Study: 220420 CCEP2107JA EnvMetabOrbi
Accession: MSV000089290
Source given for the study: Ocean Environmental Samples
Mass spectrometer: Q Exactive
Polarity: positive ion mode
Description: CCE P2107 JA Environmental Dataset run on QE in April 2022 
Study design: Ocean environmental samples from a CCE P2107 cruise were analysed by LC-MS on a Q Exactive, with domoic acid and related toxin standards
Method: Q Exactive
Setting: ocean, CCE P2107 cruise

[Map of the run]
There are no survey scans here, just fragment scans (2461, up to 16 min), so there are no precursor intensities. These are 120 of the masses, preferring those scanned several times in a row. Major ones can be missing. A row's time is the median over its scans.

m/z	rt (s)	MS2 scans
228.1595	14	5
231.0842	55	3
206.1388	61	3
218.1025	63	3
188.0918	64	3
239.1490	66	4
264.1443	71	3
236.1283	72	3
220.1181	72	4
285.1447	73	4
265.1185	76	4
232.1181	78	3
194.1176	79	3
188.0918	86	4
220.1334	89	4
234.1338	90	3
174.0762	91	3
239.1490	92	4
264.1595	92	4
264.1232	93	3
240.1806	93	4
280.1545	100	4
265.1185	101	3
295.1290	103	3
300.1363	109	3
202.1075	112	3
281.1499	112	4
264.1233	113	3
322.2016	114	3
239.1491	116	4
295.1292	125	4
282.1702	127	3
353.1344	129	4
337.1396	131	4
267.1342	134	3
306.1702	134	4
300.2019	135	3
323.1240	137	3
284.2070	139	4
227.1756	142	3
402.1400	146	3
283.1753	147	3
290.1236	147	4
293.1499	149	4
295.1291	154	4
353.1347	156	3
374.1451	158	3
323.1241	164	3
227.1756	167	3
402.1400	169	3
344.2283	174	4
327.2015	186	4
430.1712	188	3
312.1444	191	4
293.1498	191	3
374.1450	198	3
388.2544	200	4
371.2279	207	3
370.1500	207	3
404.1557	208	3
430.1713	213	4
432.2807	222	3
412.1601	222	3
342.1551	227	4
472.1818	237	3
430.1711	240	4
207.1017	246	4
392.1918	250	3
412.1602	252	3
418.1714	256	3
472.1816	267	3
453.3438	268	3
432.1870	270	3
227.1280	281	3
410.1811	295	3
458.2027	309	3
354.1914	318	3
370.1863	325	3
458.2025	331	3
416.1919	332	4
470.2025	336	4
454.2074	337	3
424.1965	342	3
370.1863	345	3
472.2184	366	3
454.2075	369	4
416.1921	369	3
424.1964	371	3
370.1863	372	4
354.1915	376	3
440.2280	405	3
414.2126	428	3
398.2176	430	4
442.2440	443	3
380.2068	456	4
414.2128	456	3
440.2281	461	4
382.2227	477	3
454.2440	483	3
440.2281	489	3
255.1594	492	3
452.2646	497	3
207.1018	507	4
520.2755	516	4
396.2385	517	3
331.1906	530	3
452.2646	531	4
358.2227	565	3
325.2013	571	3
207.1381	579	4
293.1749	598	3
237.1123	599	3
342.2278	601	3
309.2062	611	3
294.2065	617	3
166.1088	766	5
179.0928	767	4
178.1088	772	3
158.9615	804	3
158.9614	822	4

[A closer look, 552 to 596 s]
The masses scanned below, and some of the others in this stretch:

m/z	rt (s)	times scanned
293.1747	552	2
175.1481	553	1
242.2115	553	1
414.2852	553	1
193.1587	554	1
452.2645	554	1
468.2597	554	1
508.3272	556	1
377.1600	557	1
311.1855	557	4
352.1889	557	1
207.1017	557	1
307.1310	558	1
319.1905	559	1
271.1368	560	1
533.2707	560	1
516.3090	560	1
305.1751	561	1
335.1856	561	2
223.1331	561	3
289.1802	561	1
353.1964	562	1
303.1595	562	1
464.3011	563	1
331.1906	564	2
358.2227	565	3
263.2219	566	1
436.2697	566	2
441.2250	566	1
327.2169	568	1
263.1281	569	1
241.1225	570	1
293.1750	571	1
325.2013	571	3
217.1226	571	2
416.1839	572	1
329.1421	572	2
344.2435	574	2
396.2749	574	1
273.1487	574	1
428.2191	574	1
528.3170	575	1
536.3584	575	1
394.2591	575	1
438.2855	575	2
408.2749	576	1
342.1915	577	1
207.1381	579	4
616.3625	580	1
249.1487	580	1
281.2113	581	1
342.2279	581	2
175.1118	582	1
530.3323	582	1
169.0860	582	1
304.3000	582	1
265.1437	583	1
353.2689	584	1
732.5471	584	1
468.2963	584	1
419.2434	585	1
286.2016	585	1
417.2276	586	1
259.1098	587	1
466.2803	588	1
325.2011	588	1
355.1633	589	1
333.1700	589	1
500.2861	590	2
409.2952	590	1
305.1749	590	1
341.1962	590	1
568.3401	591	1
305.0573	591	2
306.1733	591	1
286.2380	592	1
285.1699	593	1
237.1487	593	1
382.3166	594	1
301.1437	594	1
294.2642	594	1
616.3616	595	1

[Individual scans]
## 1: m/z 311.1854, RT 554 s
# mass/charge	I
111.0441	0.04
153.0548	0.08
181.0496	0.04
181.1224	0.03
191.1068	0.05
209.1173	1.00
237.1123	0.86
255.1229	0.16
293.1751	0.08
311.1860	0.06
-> Best ion formula, uncertain: C17H27O5+. Estimated probability 0.83.
Peak formulas, by exact mass:
- m/z 111.0441 C6H7O2+
- m/z 153.0548 C8H9O3+
- m/z 181.0496 C9H9O4+
- m/z 191.1068 C12H15O2+
- m/z 209.1173 C12H17O3+
- m/z 237.1123 C13H17O4+ loss of C4H10O
- m/z 255.1229 C13H19O5+ loss of C4H8
- m/z 293.1751 C17H25O4+ loss of H2O
- m/z 311.1860 precursor

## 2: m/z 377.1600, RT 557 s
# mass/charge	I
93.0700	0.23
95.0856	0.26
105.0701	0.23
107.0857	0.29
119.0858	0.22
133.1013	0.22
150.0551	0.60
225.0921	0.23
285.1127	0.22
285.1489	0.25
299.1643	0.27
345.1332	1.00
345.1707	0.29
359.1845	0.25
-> C20H25O7+; most likely C20H24O7 as [M+H]+. No structure assigned. Estimated probability 0.83.
Peak formulas, by exact mass:
- m/z 93.0700 C7H9+
- m/z 95.0856 C7H11+
- m/z 105.0701 C8H9+
- m/z 107.0857 C8H11+
- m/z 119.0858 C9H11+
- m/z 133.1013 C10H13+
- m/z 225.0921 C15H13O2+
- m/z 285.1127 C17H17O4+ loss of C3H8O3
- m/z 285.1489 C18H21O3+ loss of C2H4O4
- m/z 299.1643 C19H23O3+ loss of CH2O4
- m/z 345.1332 C19H21O6+ loss of CH4O

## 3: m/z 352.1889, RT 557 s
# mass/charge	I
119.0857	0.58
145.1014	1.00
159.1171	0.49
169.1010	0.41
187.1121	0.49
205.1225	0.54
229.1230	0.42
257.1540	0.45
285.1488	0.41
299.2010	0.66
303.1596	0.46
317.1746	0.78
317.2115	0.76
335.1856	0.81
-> By mass alone: 169.1010 C13H13+, 159.1171 C12H15+, 145.1014 C11H13+, 119.0857 C9H11+.

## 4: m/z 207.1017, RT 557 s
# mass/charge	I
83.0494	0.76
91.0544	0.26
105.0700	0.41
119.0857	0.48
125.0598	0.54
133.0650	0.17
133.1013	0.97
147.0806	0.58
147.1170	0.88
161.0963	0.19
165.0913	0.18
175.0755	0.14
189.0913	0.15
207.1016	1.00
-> The ion is C12H15O3+. Estimated probability 1.00.
Peak formulas, by exact mass:
- m/z 83.0494 C5H7O+
- m/z 91.0544 C7H7+
- m/z 105.0700 C8H9+
- m/z 119.0857 C9H11+ loss of C3H4O3
- m/z 125.0598 C7H9O2+ loss of C5H6O
- m/z 133.0650 C9H9O+ loss of C3H6O2
- m/z 133.1013 C10H13+ loss of C2H2O3
- m/z 147.0806 C10H11O+ loss of C2H4O2
- m/z 161.0963 C11H13O+ loss of CH2O2
- m/z 165.0913 C10H13O2+ loss of C2H2O
- m/z 175.0755 C11H11O2+ loss of CH4O
- m/z 189.0913 C12H13O2+ loss of H2O
- m/z 207.1016 precursor

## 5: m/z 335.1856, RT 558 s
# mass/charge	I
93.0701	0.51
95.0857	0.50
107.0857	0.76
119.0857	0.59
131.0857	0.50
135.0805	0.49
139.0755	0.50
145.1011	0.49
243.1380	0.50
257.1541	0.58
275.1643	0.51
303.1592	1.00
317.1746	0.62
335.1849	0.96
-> The ion is C19H27O5+. Estimated probability 1.00.
Peak formulas, by exact mass:
- m/z 93.0701 C7H9+
- m/z 95.0857 C7H11+
- m/z 107.0857 C8H11+
- m/z 119.0857 C9H11+
- m/z 131.0857 C10H11+
- m/z 135.0805 C9H11O+
- m/z 139.0755 C8H11O2+
- m/z 145.1011 C11H13+
- m/z 243.1380 C16H19O2+ loss of C3H8O3
- m/z 257.1541 C17H21O2+ loss of C2H6O3
- m/z 275.1643 C17H23O3+ loss of C2H4O2
- m/z 303.1592 C18H23O4+ loss of CH4O
- m/z 317.1746 C19H25O4+ loss of H2O
- m/z 335.1849 precursor

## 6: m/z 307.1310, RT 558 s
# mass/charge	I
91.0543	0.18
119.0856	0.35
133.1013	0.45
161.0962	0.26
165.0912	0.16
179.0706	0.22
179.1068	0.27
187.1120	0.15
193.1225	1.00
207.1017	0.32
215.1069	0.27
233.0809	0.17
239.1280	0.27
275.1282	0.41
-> Best ion formula, uncertain: C14H24ClO5+. This ion alone may not settle the call. Estimated probability 0.89.
Peak formulas, by exact mass:
- m/z 91.0543 C7H7+
- m/z 119.0856 C9H11+
- m/z 133.1013 C10H13+
- m/z 161.0962 C11H13O+
- m/z 165.0912 C10H13O2+
- m/z 179.1068 C11H15O2+
- m/z 187.1120 C13H15O+
- m/z 193.1225 C12H17O2+
- m/z 207.1017 C12H15O3+
- m/z 239.1280 C13H19O4+

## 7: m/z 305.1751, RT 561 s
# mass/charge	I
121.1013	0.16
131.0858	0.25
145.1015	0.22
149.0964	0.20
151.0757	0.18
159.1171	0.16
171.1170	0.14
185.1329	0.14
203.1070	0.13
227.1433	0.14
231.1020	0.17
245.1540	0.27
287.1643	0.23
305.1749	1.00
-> The ion is C18H25O4+. Estimated probability 1.00.
Peak formulas, by exact mass:
- m/z 121.1013 C9H13+
- m/z 131.0858 C10H11+
- m/z 145.1015 C11H13+
- m/z 149.0964 C10H13O+
- m/z 151.0757 C9H11O2+
- m/z 159.1171 C12H15+
- m/z 171.1170 C13H15+
- m/z 185.1329 C14H17+
- m/z 203.1070 C13H15O2+
- m/z 227.1433 C16H19O+ loss of C2H6O3
- m/z 231.1020 C14H15O3+ loss of C4H10O
- m/z 245.1540 C16H21O2+ loss of C2H4O2
- m/z 287.1643 C18H23O3+ loss of H2O
- m/z 305.1749 precursor

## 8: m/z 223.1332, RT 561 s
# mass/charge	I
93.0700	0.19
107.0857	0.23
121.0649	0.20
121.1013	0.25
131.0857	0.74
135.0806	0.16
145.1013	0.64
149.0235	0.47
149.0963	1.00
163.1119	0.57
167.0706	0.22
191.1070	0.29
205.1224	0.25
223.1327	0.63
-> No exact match. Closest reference: Methyl jasmonate, CCC=CCC1C(=O)CCC1CC(=O)OC ([M+H]+ 225.1485), shifted by -2.0157 (-H2). (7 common, 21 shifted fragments) Likely C13H18O3, observed as [M+H]+. Reads as two fewer hydrogens (one more ring or double bond). The scaffold is a hypothesis.
Peak formulas, by exact mass:
- m/z 93.0700 C7H9+
- m/z 107.0857 C8H11+
- m/z 121.0649 C8H9O+
- m/z 121.1013 C9H13+
- m/z 131.0857 C10H11+ loss of C3H8O3
- m/z 145.1013 C11H13+ loss of C2H6O3
- m/z 149.0963 C10H13O+ loss of C3H6O2
- m/z 163.1119 C11H15O+ loss of C2H4O2
- m/z 167.0706 C9H11O3+ loss of C4H8
- m/z 191.1070 C12H15O2+ loss of CH4O
- m/z 205.1224 C13H17O2+ loss of H2O
- m/z 223.1327 precursor

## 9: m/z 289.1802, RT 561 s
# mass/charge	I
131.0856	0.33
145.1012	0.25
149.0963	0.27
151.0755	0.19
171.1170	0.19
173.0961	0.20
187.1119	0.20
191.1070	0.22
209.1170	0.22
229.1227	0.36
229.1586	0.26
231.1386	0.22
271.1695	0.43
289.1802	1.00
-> The ion is C18H25O3+. Estimated probability 0.99.
Peak formulas, by exact mass:
- m/z 131.0856 C10H11+
- m/z 145.1012 C11H13+
- m/z 149.0963 C10H13O+
- m/z 151.0755 C9H11O2+
- m/z 171.1170 C13H15+
- m/z 173.0961 C12H13O+
- m/z 187.1119 C13H15O+
- m/z 191.1070 C12H15O2+ loss of C6H10O
- m/z 209.1170 C12H17O3+ loss of C6H8
- m/z 229.1227 C15H17O2+ loss of C3H8O
- m/z 229.1586 C16H21O+ loss of C2H4O2
- m/z 231.1386 C15H19O2+ loss of C3H6O
- m/z 271.1695 C18H23O2+ loss of H2O
- m/z 289.1802 precursor

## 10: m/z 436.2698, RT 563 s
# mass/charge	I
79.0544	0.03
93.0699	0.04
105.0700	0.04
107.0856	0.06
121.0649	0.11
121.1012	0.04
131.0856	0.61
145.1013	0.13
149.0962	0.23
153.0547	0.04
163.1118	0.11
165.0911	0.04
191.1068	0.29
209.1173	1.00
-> The ion is C24H38NO6+. Estimated probability 0.99.
Peak formulas, by exact mass:
- m/z 107.0856 C8H11+
- m/z 121.0649 C8H9O+
- m/z 121.1012 C9H13+
- m/z 131.0856 C10H11+
- m/z 145.1013 C11H13+
- m/z 149.0962 C10H13O+
- m/z 153.0547 C8H9O3+
- m/z 163.1118 C11H15O+
- m/z 191.1068 C12H15O2+
- m/z 209.1173 C12H17O3+

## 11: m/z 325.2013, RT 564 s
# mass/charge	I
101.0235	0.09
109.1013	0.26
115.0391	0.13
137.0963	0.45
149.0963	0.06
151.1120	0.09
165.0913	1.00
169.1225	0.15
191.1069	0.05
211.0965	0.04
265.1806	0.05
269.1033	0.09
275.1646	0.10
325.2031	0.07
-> The ion is C18H29O5+. Estimated probability 1.00.
Peak formulas, by exact mass:
- m/z 101.0235 C4H5O3+
- m/z 109.1013 C8H13+
- m/z 115.0391 C5H7O3+
- m/z 137.0963 C9H13O+
- m/z 149.0963 C10H13O+
- m/z 151.1120 C10H15O+
- m/z 165.0913 C10H13O2+
- m/z 169.1225 C10H17O2+
- m/z 191.1069 C12H15O2+
- m/z 211.0965 C11H15O4+
- m/z 265.1806 C16H25O3+ loss of C2H4O2
- m/z 275.1646 C17H23O3+
- m/z 325.2031 precursor

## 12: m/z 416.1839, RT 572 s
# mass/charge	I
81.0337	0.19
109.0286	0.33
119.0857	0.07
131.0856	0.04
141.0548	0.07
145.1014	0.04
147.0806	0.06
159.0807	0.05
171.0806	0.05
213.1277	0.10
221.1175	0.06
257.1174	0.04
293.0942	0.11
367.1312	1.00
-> By mass alone: 141.0548 C7H9O3+, 119.0857 C9H11+, 109.0286 C6H5O2+, 81.0337 C5H5O+.

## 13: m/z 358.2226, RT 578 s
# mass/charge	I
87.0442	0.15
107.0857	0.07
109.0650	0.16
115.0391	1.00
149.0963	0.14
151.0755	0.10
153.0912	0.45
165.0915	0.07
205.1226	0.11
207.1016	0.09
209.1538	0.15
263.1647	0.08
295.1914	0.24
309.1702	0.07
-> C18H32NO6+; most likely C18H28O6 as [M+NH4]+. No structure assigned. Estimated probability 0.96.
Peak formulas, by exact mass:
- m/z 87.0442 C4H7O2+
- m/z 107.0857 C8H11+
- m/z 109.0650 C7H9O+
- m/z 115.0391 C5H7O3+
- m/z 149.0963 C10H13O+
- m/z 151.0755 C9H11O2+
- m/z 153.0912 C9H13O2+
- m/z 165.0915 C10H13O2+
- m/z 209.1538 C13H21O2+
- m/z 263.1647 C16H23O3+
- m/z 295.1914 C17H27O4+ loss of CH5NO2
- m/z 309.1702 C17H25O5+

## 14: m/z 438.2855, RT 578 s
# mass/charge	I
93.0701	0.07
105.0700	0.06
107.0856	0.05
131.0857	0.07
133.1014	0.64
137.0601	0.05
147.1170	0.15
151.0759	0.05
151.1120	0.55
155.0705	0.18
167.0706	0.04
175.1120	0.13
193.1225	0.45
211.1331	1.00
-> The ion is C24H40NO6+. Estimated probability 1.00.
Peak formulas, by exact mass:
- m/z 93.0701 C7H9+
- m/z 105.0700 C8H9+
- m/z 107.0856 C8H11+
- m/z 131.0857 C10H11+
- m/z 133.1014 C10H13+
- m/z 137.0601 C8H9O2+
- m/z 147.1170 C11H15+
- m/z 151.0759 C9H11O2+
- m/z 151.1120 C10H15O+
- m/z 155.0705 C8H11O3+
- m/z 167.0706 C9H11O3+
- m/z 175.1120 C12H15O+
- m/z 193.1225 C12H17O2+
- m/z 211.1331 C12H19O3+

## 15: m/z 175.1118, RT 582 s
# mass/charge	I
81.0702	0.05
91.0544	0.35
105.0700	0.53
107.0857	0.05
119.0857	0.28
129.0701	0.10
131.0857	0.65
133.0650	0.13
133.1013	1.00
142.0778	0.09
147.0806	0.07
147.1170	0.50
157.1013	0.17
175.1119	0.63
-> The ion is C12H15O+. Estimated probability 1.00.
Peak formulas, by exact mass:
- m/z 81.0702 C6H9+ loss of C6H6O
- m/z 91.0544 C7H7+ loss of C5H8O
- m/z 105.0700 C8H9+ loss of C4H6O
- m/z 107.0857 C8H11+ loss of C4H4O
- m/z 119.0857 C9H11+ loss of C3H4O
- m/z 129.0701 C10H9+ loss of C2H6O
- m/z 131.0857 C10H11+ loss of C2H4O
- m/z 133.0650 C9H9O+ loss of C3H6
- m/z 133.1013 C10H13+ loss of C2H2O
- m/z 147.0806 C10H11O+ loss of C2H4
- m/z 147.1170 C11H15+ loss of CO
- m/z 157.1013 C12H13+ loss of H2O
- m/z 175.1119 precursor

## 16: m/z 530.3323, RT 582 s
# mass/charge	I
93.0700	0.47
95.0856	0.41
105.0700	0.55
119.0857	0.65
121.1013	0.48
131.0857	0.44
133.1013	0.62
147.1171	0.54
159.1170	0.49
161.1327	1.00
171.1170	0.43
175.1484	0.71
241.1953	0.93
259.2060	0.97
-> C27H48NO9+; most likely C27H44O9 as [M+NH4]+. No structure assigned. Estimated probability 0.96.
Peak formulas, by exact mass:
- m/z 93.0700 C7H9+
- m/z 95.0856 C7H11+
- m/z 105.0700 C8H9+
- m/z 119.0857 C9H11+
- m/z 121.1013 C9H13+
- m/z 131.0857 C10H11+
- m/z 133.1013 C10H13+
- m/z 147.1171 C11H15+
- m/z 159.1170 C12H15+
- m/z 161.1327 C12H17+
- m/z 171.1170 C13H15+
- m/z 175.1484 C13H19+
- m/z 241.1953 C18H25+
- m/z 259.2060 C18H27O+

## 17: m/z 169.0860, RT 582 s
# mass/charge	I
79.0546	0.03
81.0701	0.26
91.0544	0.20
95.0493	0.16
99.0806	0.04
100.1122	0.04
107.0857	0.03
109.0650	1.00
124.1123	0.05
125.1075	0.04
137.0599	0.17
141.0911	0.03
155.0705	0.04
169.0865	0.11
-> The ion is C9H13O3+. Estimated probability 1.00.
Peak formulas, by exact mass:
- m/z 81.0701 C6H9+ loss of C3H4O3
- m/z 91.0544 C7H7+ loss of C2H6O3
- m/z 95.0493 C6H7O+ loss of C3H6O2
- m/z 109.0650 C7H9O+ loss of C2H4O2
- m/z 137.0599 C8H9O2+ loss of CH4O
- m/z 169.0865 precursor

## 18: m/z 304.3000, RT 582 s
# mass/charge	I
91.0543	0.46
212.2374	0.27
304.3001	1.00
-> The ion is C21H38N+. Estimated probability 1.00.
Peak formulas, by exact mass:
- m/z 91.0543 C7H7+
- m/z 212.2374 C14H30N+ loss of C7H8
- m/z 304.3001 precursor

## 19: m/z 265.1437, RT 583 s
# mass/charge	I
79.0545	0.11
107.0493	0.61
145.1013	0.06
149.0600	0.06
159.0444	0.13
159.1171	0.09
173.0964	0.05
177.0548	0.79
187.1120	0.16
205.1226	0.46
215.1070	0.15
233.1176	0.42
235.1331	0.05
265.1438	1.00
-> The ion is C15H21O4+. Estimated probability 1.00.
Peak formulas, by exact mass:
- m/z 79.0545 C6H7+
- m/z 107.0493 C7H7O+
- m/z 145.1013 C11H13+
- m/z 149.0600 C9H9O2+
- m/z 159.1171 C12H15+
- m/z 173.0964 C12H13O+ loss of C3H8O3
- m/z 177.0548 C10H9O3+ loss of C5H12O
- m/z 187.1120 C13H15O+ loss of C2H6O3
- m/z 205.1226 C13H17O2+ loss of C2H4O2
- m/z 215.1070 C14H15O2+
- m/z 233.1176 C14H17O3+ loss of CH4O
- m/z 235.1331 C14H19O3+ loss of CH2O
- m/z 265.1438 precursor

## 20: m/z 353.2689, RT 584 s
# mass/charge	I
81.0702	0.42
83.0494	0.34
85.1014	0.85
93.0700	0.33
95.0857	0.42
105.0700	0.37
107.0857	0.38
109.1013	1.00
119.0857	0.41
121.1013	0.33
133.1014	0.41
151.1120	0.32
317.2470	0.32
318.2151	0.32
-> C21H37O4+; most likely C21H36O4 as [M+H]+. No structure assigned. Estimated probability 0.83.
Candidates for C21H36O4 [M+H]+, with the chance of each:
- 0.06 CCCCCC(C)(O)C=CC1CCC(=O)C1CCCCCCC(=O)O
- 0.04 7-[2-hydroxy-5-(3-oxonon-1-enyl)cyclopentyl]heptanoic acid, CCCCCCC(=O)C=CC1CCC(O)C1CCCCCCC(=O)O
- 0.04 CCCCC(C)C(O)C=CC1CCC(=O)C1CCCCCCC(=O)O
- 0.86 none of these
Peak formulas, by exact mass:
- m/z 81.0702 C6H9+
- m/z 83.0494 C5H7O+
- m/z 85.1014 C6H13+
- m/z 93.0700 C7H9+
- m/z 95.0857 C7H11+
- m/z 105.0700 C8H9+
- m/z 107.0857 C8H11+
- m/z 109.1013 C8H13+
- m/z 119.0857 C9H11+
- m/z 121.1013 C9H13+
- m/z 133.1014 C10H13+
- m/z 151.1120 C10H15O+
- m/z 317.2470 C21H33O2+ loss of 2 H2O

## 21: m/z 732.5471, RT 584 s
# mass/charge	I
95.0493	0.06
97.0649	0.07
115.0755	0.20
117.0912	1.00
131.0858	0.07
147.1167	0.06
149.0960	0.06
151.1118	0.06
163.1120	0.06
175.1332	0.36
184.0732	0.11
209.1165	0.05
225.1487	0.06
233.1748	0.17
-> By mass alone: 163.1120 C11H15O+, 151.1118 C10H15O+, 149.0960 C10H13O+, 147.1167 C11H15+, 131.0858 C10H11+, 117.0912 C6H13O2+, 115.0755 C6H11O2+, 97.0649 C6H9O+, 95.0493 C6H7O+.

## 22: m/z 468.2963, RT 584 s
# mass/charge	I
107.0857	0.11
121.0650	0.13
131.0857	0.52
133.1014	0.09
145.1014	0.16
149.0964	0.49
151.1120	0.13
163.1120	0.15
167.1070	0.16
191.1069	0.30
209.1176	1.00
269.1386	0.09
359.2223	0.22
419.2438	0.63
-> C25H42NO7+; most likely C25H38O7 as [M+NH4]+. No structure assigned. Estimated probability 0.96.
Peak formulas, by exact mass:
- m/z 107.0857 C8H11+
- m/z 121.0650 C8H9O+
- m/z 131.0857 C10H11+
- m/z 133.1014 C10H13+
- m/z 145.1014 C11H13+
- m/z 149.0964 C10H13O+
- m/z 151.1120 C10H15O+
- m/z 163.1120 C11H15O+
- m/z 167.1070 C10H15O2+
- m/z 191.1069 C12H15O2+
- m/z 209.1176 C12H17O3+
- m/z 269.1386 C14H21O5+
- m/z 359.2223 C22H31O4+
- m/z 419.2438 C24H35O6+

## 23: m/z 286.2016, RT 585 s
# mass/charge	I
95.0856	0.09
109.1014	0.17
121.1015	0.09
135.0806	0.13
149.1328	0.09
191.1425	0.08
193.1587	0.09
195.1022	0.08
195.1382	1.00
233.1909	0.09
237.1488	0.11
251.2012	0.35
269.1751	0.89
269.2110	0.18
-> C15H28NO4+; most likely C15H24O4 as [M+NH4]+. No structure assigned. Estimated probability 0.94.
Peak formulas, by exact mass:
- m/z 95.0856 C7H11+
- m/z 109.1014 C8H13+
- m/z 121.1015 C9H13+
- m/z 135.0806 C9H11O+
- m/z 149.1328 C11H17+
- m/z 191.1425 C13H19O+
- m/z 193.1587 C13H21O+ loss of C2H7NO3
- m/z 195.1382 C12H19O2+ loss of C3H9NO2
- m/z 237.1488 C14H21O3+
- m/z 269.1751 C15H25O4+ loss of NH3

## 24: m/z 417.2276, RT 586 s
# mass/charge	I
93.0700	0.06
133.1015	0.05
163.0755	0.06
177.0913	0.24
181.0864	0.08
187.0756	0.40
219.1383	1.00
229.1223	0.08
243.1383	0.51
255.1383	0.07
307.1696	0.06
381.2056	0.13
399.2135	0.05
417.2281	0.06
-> The ion is C24H33O6+. Estimated probability 1.00.
Peak formulas, by exact mass:
- m/z 93.0700 C7H9+
- m/z 133.1015 C10H13+
- m/z 163.0755 C10H11O2+
- m/z 177.0913 C11H13O2+
- m/z 181.0864 C10H13O3+
- m/z 187.0756 C12H11O2+
- m/z 219.1383 C14H19O2+
- m/z 229.1223 C15H17O2+
- m/z 243.1383 C16H19O2+
- m/z 255.1383 C17H19O2+
- m/z 307.1696 C21H23O2+
- m/z 381.2056 C24H29O4+ loss of 2 H2O
- m/z 417.2281 precursor

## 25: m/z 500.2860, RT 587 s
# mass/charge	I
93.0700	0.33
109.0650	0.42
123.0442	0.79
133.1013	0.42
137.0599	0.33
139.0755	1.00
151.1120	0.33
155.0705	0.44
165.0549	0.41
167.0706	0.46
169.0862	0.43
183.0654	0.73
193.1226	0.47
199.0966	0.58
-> C25H42NO9+; most likely C25H38O9 as [M+NH4]+. No structure assigned. Estimated probability 0.96.
Peak formulas, by exact mass:
- m/z 93.0700 C7H9+
- m/z 109.0650 C7H9O+
- m/z 123.0442 C7H7O2+
- m/z 133.1013 C10H13+
- m/z 137.0599 C8H9O2+
- m/z 139.0755 C8H11O2+
- m/z 151.1120 C10H15O+
- m/z 155.0705 C8H11O3+
- m/z 165.0549 C9H9O3+
- m/z 167.0706 C9H11O3+
- m/z 169.0862 C9H13O3+
- m/z 183.0654 C9H11O4+
- m/z 193.1226 C12H17O2+
- m/z 199.0966 C10H15O4+

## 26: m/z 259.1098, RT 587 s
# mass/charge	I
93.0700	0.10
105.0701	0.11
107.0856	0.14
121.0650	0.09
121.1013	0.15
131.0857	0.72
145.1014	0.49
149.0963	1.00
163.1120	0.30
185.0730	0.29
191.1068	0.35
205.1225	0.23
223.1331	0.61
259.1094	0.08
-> C13H20ClO3+; most likely C13H19ClO3 as [M+H]+. No structure assigned. Estimated probability 0.72.
Peak formulas, by exact mass:
- m/z 93.0700 C7H9+
- m/z 105.0701 C8H9+
- m/z 107.0856 C8H11+
- m/z 121.0650 C8H9O+
- m/z 121.1013 C9H13+
- m/z 131.0857 C10H11+
- m/z 145.1014 C11H13+
- m/z 149.0963 C10H13O+
- m/z 163.1120 C11H15O+ loss of C2H5ClO2
- m/z 185.0730 C10H14ClO+ loss of C3H6O2
- m/z 191.1068 C12H15O2+
- m/z 205.1225 C13H17O2+
- m/z 223.1331 C13H19O3+ loss of HCl
- m/z 259.1094 precursor

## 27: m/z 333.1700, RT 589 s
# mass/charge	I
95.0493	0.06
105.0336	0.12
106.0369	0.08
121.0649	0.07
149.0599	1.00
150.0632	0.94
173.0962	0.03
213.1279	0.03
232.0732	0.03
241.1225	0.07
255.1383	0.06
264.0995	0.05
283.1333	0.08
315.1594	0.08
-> C19H25O5+; most likely C19H24O5 as [M+H]+. No structure assigned. Estimated probability 0.81.
Peak formulas, by exact mass:
- m/z 95.0493 C6H7O+
- m/z 105.0336 C7H5O+
- m/z 121.0649 C8H9O+
- m/z 149.0599 C9H9O2+
- m/z 241.1225 C16H17O2+ loss of C3H8O3
- m/z 255.1383 C17H19O2+ loss of C2H6O3
- m/z 283.1333 C18H19O3+
- m/z 315.1594 C19H23O4+ loss of H2O

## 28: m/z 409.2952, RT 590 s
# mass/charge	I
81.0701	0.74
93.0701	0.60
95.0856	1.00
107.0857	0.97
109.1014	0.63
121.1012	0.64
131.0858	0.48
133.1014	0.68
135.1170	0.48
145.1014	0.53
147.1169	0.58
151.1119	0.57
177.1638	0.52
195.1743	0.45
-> C24H41O5+; most likely C24H40O5 as [M+H]+. No structure assigned. Estimated probability 0.85.
Peak formulas, by exact mass:
- m/z 81.0701 C6H9+
- m/z 93.0701 C7H9+
- m/z 95.0856 C7H11+
- m/z 107.0857 C8H11+
- m/z 109.1014 C8H13+
- m/z 121.1012 C9H13+
- m/z 131.0858 C10H11+
- m/z 133.1014 C10H13+
- m/z 135.1170 C10H15+
- m/z 145.1014 C11H13+
- m/z 147.1169 C11H15+
- m/z 151.1119 C10H15O+
- m/z 177.1638 C13H21+
- m/z 195.1743 C13H23O+

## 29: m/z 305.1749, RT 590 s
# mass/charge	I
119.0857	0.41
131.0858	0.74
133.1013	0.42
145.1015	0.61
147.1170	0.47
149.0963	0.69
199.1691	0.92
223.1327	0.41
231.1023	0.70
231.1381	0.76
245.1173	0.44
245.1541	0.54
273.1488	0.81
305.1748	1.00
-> The ion is C18H25O4+. Estimated probability 0.99.
Peak formulas, by exact mass:
- m/z 119.0857 C9H11+
- m/z 131.0858 C10H11+
- m/z 133.1013 C10H13+
- m/z 145.1015 C11H13+
- m/z 147.1170 C11H15+
- m/z 149.0963 C10H13O+
- m/z 223.1327 C13H19O3+ loss of C5H6O
- m/z 231.1023 C14H15O3+ loss of C4H10O
- m/z 231.1381 C15H19O2+ loss of C3H6O2
- m/z 245.1173 C15H17O3+ loss of C3H8O
- m/z 245.1541 C16H21O2+ loss of C2H4O2
- m/z 273.1488 C17H21O3+ loss of CH4O
- m/z 305.1748 precursor

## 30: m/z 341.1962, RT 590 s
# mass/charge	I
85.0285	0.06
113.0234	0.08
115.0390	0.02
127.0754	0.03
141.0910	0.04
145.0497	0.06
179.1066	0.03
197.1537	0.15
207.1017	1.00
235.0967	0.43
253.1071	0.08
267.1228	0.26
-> C18H29O6+; most likely C18H28O6 as [M+H]+. No structure assigned. Estimated probability 0.90.
Peak formulas, by exact mass:
- m/z 85.0285 C4H5O2+
- m/z 113.0234 C5H5O3+
- m/z 145.0497 C6H9O4+
- m/z 197.1537 C12H21O2+
- m/z 207.1017 C12H15O3+
- m/z 253.1071 C13H17O5+ loss of C5H12O
- m/z 267.1228 C14H19O5+ loss of C4H10O

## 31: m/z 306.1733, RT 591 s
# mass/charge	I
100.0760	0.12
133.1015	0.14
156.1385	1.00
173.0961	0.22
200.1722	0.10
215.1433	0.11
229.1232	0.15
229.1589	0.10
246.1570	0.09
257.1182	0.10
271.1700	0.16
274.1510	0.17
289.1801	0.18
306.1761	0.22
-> By mass alone: 156.1385 C9H18NO+, 133.1015 C10H13+, 100.0760 C5H10NO+. Candidate ion formulas, none certain: C14H28NO4S+ 0.50.

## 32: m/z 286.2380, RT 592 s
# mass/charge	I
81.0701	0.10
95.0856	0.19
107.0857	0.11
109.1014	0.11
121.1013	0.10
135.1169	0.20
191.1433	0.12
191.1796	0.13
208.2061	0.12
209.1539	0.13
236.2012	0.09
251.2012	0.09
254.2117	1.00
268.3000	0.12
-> The ion is C16H32NO3+. Estimated probability 1.00.
Peak formulas, by exact mass:
- m/z 81.0701 C6H9+
- m/z 95.0856 C7H11+
- m/z 107.0857 C8H11+
- m/z 109.1014 C8H13+
- m/z 121.1013 C9H13+
- m/z 135.1169 C10H15+
- m/z 191.1433 C13H19O+
- m/z 191.1796 C14H23+
- m/z 208.2061 C14H26N+ loss of C2H6O3
- m/z 209.1539 C13H21O2+
- m/z 236.2012 C15H26NO+
- m/z 251.2012 C16H27O2+ loss of H2O + NH3
- m/z 254.2117 C15H28NO2+ loss of CH4O

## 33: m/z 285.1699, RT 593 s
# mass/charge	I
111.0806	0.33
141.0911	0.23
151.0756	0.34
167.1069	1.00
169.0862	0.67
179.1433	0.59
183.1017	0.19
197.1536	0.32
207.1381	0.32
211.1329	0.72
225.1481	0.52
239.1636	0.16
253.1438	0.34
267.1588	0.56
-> C15H25O5+; most likely C15H24O5 as [M+H]+. No structure assigned. Estimated probability 0.91.
Peak formulas, by exact mass:
- m/z 111.0806 C7H11O+
- m/z 141.0911 C8H13O2+
- m/z 151.0756 C9H11O2+
- m/z 167.1069 C10H15O2+
- m/z 169.0862 C9H13O3+
- m/z 179.1433 C12H19O+
- m/z 183.1017 C10H15O3+
- m/z 197.1536 C12H21O2+ loss of C3H4O3
- m/z 207.1381 C13H19O2+ loss of C2H6O3
- m/z 211.1329 C12H19O3+ loss of C3H6O2
- m/z 225.1481 C13H21O3+ loss of C2H4O2
- m/z 239.1636 C14H23O3+ loss of CH2O2
- m/z 253.1438 C14H21O4+ loss of CH4O
- m/z 267.1588 C15H23O4+ loss of H2O

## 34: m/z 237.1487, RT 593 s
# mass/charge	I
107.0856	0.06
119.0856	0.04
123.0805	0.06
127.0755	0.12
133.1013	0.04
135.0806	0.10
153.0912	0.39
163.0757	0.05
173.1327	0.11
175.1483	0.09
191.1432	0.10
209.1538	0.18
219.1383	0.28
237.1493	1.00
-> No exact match. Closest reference: Terrecyclic Acid, C=C1C(=O)CC2C3CCC(C(=O)O)C12CC3(C)C ([M+H]+ 249.1485), shifted by -12.0000 (-C). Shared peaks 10, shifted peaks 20. So [M+H]+ of C14H20O3. The link is tentative.
Peak formulas, by exact mass:
- m/z 107.0856 C8H11+
- m/z 119.0856 C9H11+
- m/z 123.0805 C8H11O+
- m/z 133.1013 C10H13+
- m/z 135.0806 C9H11O+
- m/z 153.0912 C9H13O2+ loss of C5H8O
- m/z 163.0757 C10H11O2+ loss of C4H10O
- m/z 173.1327 C13H17+ loss of CH2O2 + H2O
- m/z 175.1483 C13H19+ loss of CH2O3
- m/z 191.1432 C13H19O+ loss of CH2O2
- m/z 209.1538 C13H21O2+ loss of CO
- m/z 219.1383 C14H19O2+ loss of H2O
- m/z 237.1493 precursor

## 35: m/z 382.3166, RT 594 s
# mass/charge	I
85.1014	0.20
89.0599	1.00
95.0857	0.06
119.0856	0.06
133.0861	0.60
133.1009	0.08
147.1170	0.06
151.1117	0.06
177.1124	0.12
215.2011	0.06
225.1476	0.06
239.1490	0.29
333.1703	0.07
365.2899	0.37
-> C19H44NO6+; most likely C19H40O6 as [M+NH4]+. No structure assigned. Estimated probability 0.95.
Peak formulas, by exact mass:
- m/z 85.1014 C6H13+
- m/z 89.0599 C4H9O2+
- m/z 95.0857 C7H11+
- m/z 119.0856 C9H11+
- m/z 133.0861 C6H13O3+
- m/z 133.1009 C10H13+
- m/z 147.1170 C11H15+
- m/z 151.1117 C10H15O+
- m/z 177.1124 C8H17O4+
- m/z 239.1490 C10H23O6+
- m/z 365.2899 C19H41O6+ loss of NH3

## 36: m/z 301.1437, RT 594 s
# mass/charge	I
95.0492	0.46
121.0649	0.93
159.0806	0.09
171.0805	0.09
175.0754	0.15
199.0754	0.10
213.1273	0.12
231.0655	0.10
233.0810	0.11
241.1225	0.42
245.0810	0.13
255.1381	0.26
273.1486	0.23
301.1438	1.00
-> The ion is C18H21O4+. Estimated probability 1.00.
Peak formulas, by exact mass:
- m/z 95.0492 C6H7O+
- m/z 121.0649 C8H9O+
- m/z 159.0806 C11H11O+
- m/z 171.0805 C12H11O+
- m/z 175.0754 C11H11O2+
- m/z 199.0754 C13H11O2+
- m/z 213.1273 C15H17O+ loss of C3H4O3
- m/z 231.0655 C13H11O4+ loss of C5H10
- m/z 233.0810 C13H13O4+ loss of C5H8
- m/z 241.1225 C16H17O2+ loss of C2H4O2
- m/z 245.0810 C14H13O4+ loss of C4H8
- m/z 255.1381 C17H19O2+ loss of CH2O2
- m/z 273.1486 C17H21O3+ loss of CO
- m/z 301.1438 precursor

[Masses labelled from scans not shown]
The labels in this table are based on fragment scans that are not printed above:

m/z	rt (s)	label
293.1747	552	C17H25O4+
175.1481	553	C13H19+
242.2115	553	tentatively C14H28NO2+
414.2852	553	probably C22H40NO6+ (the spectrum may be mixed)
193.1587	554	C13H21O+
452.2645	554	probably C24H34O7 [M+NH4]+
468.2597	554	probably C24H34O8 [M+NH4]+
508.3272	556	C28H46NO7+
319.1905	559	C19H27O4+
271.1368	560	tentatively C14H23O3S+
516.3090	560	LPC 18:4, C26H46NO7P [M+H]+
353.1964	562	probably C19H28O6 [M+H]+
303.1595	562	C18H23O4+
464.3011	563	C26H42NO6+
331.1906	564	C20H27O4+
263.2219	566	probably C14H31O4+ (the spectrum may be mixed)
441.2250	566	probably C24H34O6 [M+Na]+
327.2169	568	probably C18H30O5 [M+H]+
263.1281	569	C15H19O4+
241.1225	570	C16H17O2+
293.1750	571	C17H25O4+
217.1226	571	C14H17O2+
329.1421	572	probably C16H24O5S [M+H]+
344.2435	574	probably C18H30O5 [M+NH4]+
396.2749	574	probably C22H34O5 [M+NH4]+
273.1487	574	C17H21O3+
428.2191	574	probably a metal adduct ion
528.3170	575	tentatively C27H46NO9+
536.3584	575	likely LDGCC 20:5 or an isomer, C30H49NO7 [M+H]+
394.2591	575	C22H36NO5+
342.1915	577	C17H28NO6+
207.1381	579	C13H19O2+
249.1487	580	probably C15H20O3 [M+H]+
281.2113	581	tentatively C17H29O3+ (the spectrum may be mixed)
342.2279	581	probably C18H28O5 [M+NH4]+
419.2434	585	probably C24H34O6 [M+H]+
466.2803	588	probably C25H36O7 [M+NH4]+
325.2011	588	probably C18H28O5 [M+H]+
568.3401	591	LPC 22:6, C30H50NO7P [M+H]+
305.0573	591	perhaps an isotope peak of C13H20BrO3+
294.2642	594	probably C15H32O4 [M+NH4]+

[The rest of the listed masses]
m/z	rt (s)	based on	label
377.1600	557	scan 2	probably C20H24O7 [M+H]+
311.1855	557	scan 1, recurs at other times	tentatively C17H27O5+ (perhaps background, or a peak's tail)
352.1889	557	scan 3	no label
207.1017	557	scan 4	C12H15O3+
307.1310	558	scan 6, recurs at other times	tentatively C14H24ClO5+ (perhaps background, or a peak's tail)
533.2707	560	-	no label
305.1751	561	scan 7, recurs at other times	C18H25O4+ (perhaps background, or a peak's tail)
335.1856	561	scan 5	C19H27O5+
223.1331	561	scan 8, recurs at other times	probably C13H18O3 [M+H]+ (perhaps background, or a peak's tail)
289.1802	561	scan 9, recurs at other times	C18H25O3+ (perhaps background, or a peak's tail)
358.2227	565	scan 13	probably C18H28O6 [M+NH4]+
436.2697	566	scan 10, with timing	probably [M+NH4]+ of the molecule that gives 441.2250 (C24H34O6)
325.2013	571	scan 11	C18H29O5+
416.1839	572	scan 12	no label
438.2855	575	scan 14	C24H40NO6+
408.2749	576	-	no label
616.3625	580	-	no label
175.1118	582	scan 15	C12H15O+
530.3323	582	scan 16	probably C27H44O9 [M+NH4]+
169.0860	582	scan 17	C9H13O3+
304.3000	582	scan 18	C21H38N+
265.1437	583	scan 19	C15H21O4+
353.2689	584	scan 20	probably C21H36O4 [M+H]+
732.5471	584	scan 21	no label
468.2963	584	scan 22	probably C25H38O7 [M+NH4]+
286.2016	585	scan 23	probably C15H24O4 [M+NH4]+
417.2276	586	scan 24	C24H33O6+
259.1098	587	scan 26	probably C13H19ClO3 [M+H]+
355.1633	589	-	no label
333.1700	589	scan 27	probably C19H24O5 [M+H]+
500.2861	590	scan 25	probably C25H38O9 [M+NH4]+
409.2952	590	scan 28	probably C24H40O5 [M+H]+
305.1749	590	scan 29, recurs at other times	C18H25O4+ (perhaps background, or a peak's tail)
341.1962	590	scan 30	probably C18H28O6 [M+H]+
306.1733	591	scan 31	no label
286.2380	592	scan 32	C16H32NO3+
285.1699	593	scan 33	probably C15H24O5 [M+H]+
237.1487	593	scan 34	probably C14H20O3 [M+H]+
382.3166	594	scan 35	probably C19H40O6 [M+NH4]+
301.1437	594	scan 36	C18H21O4+
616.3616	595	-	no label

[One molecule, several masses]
- At 566 s, 2 masses probably come from one molecule, C24H34O6: 441.2250 [M+Na]+ and 436.2697 [M+NH4]+.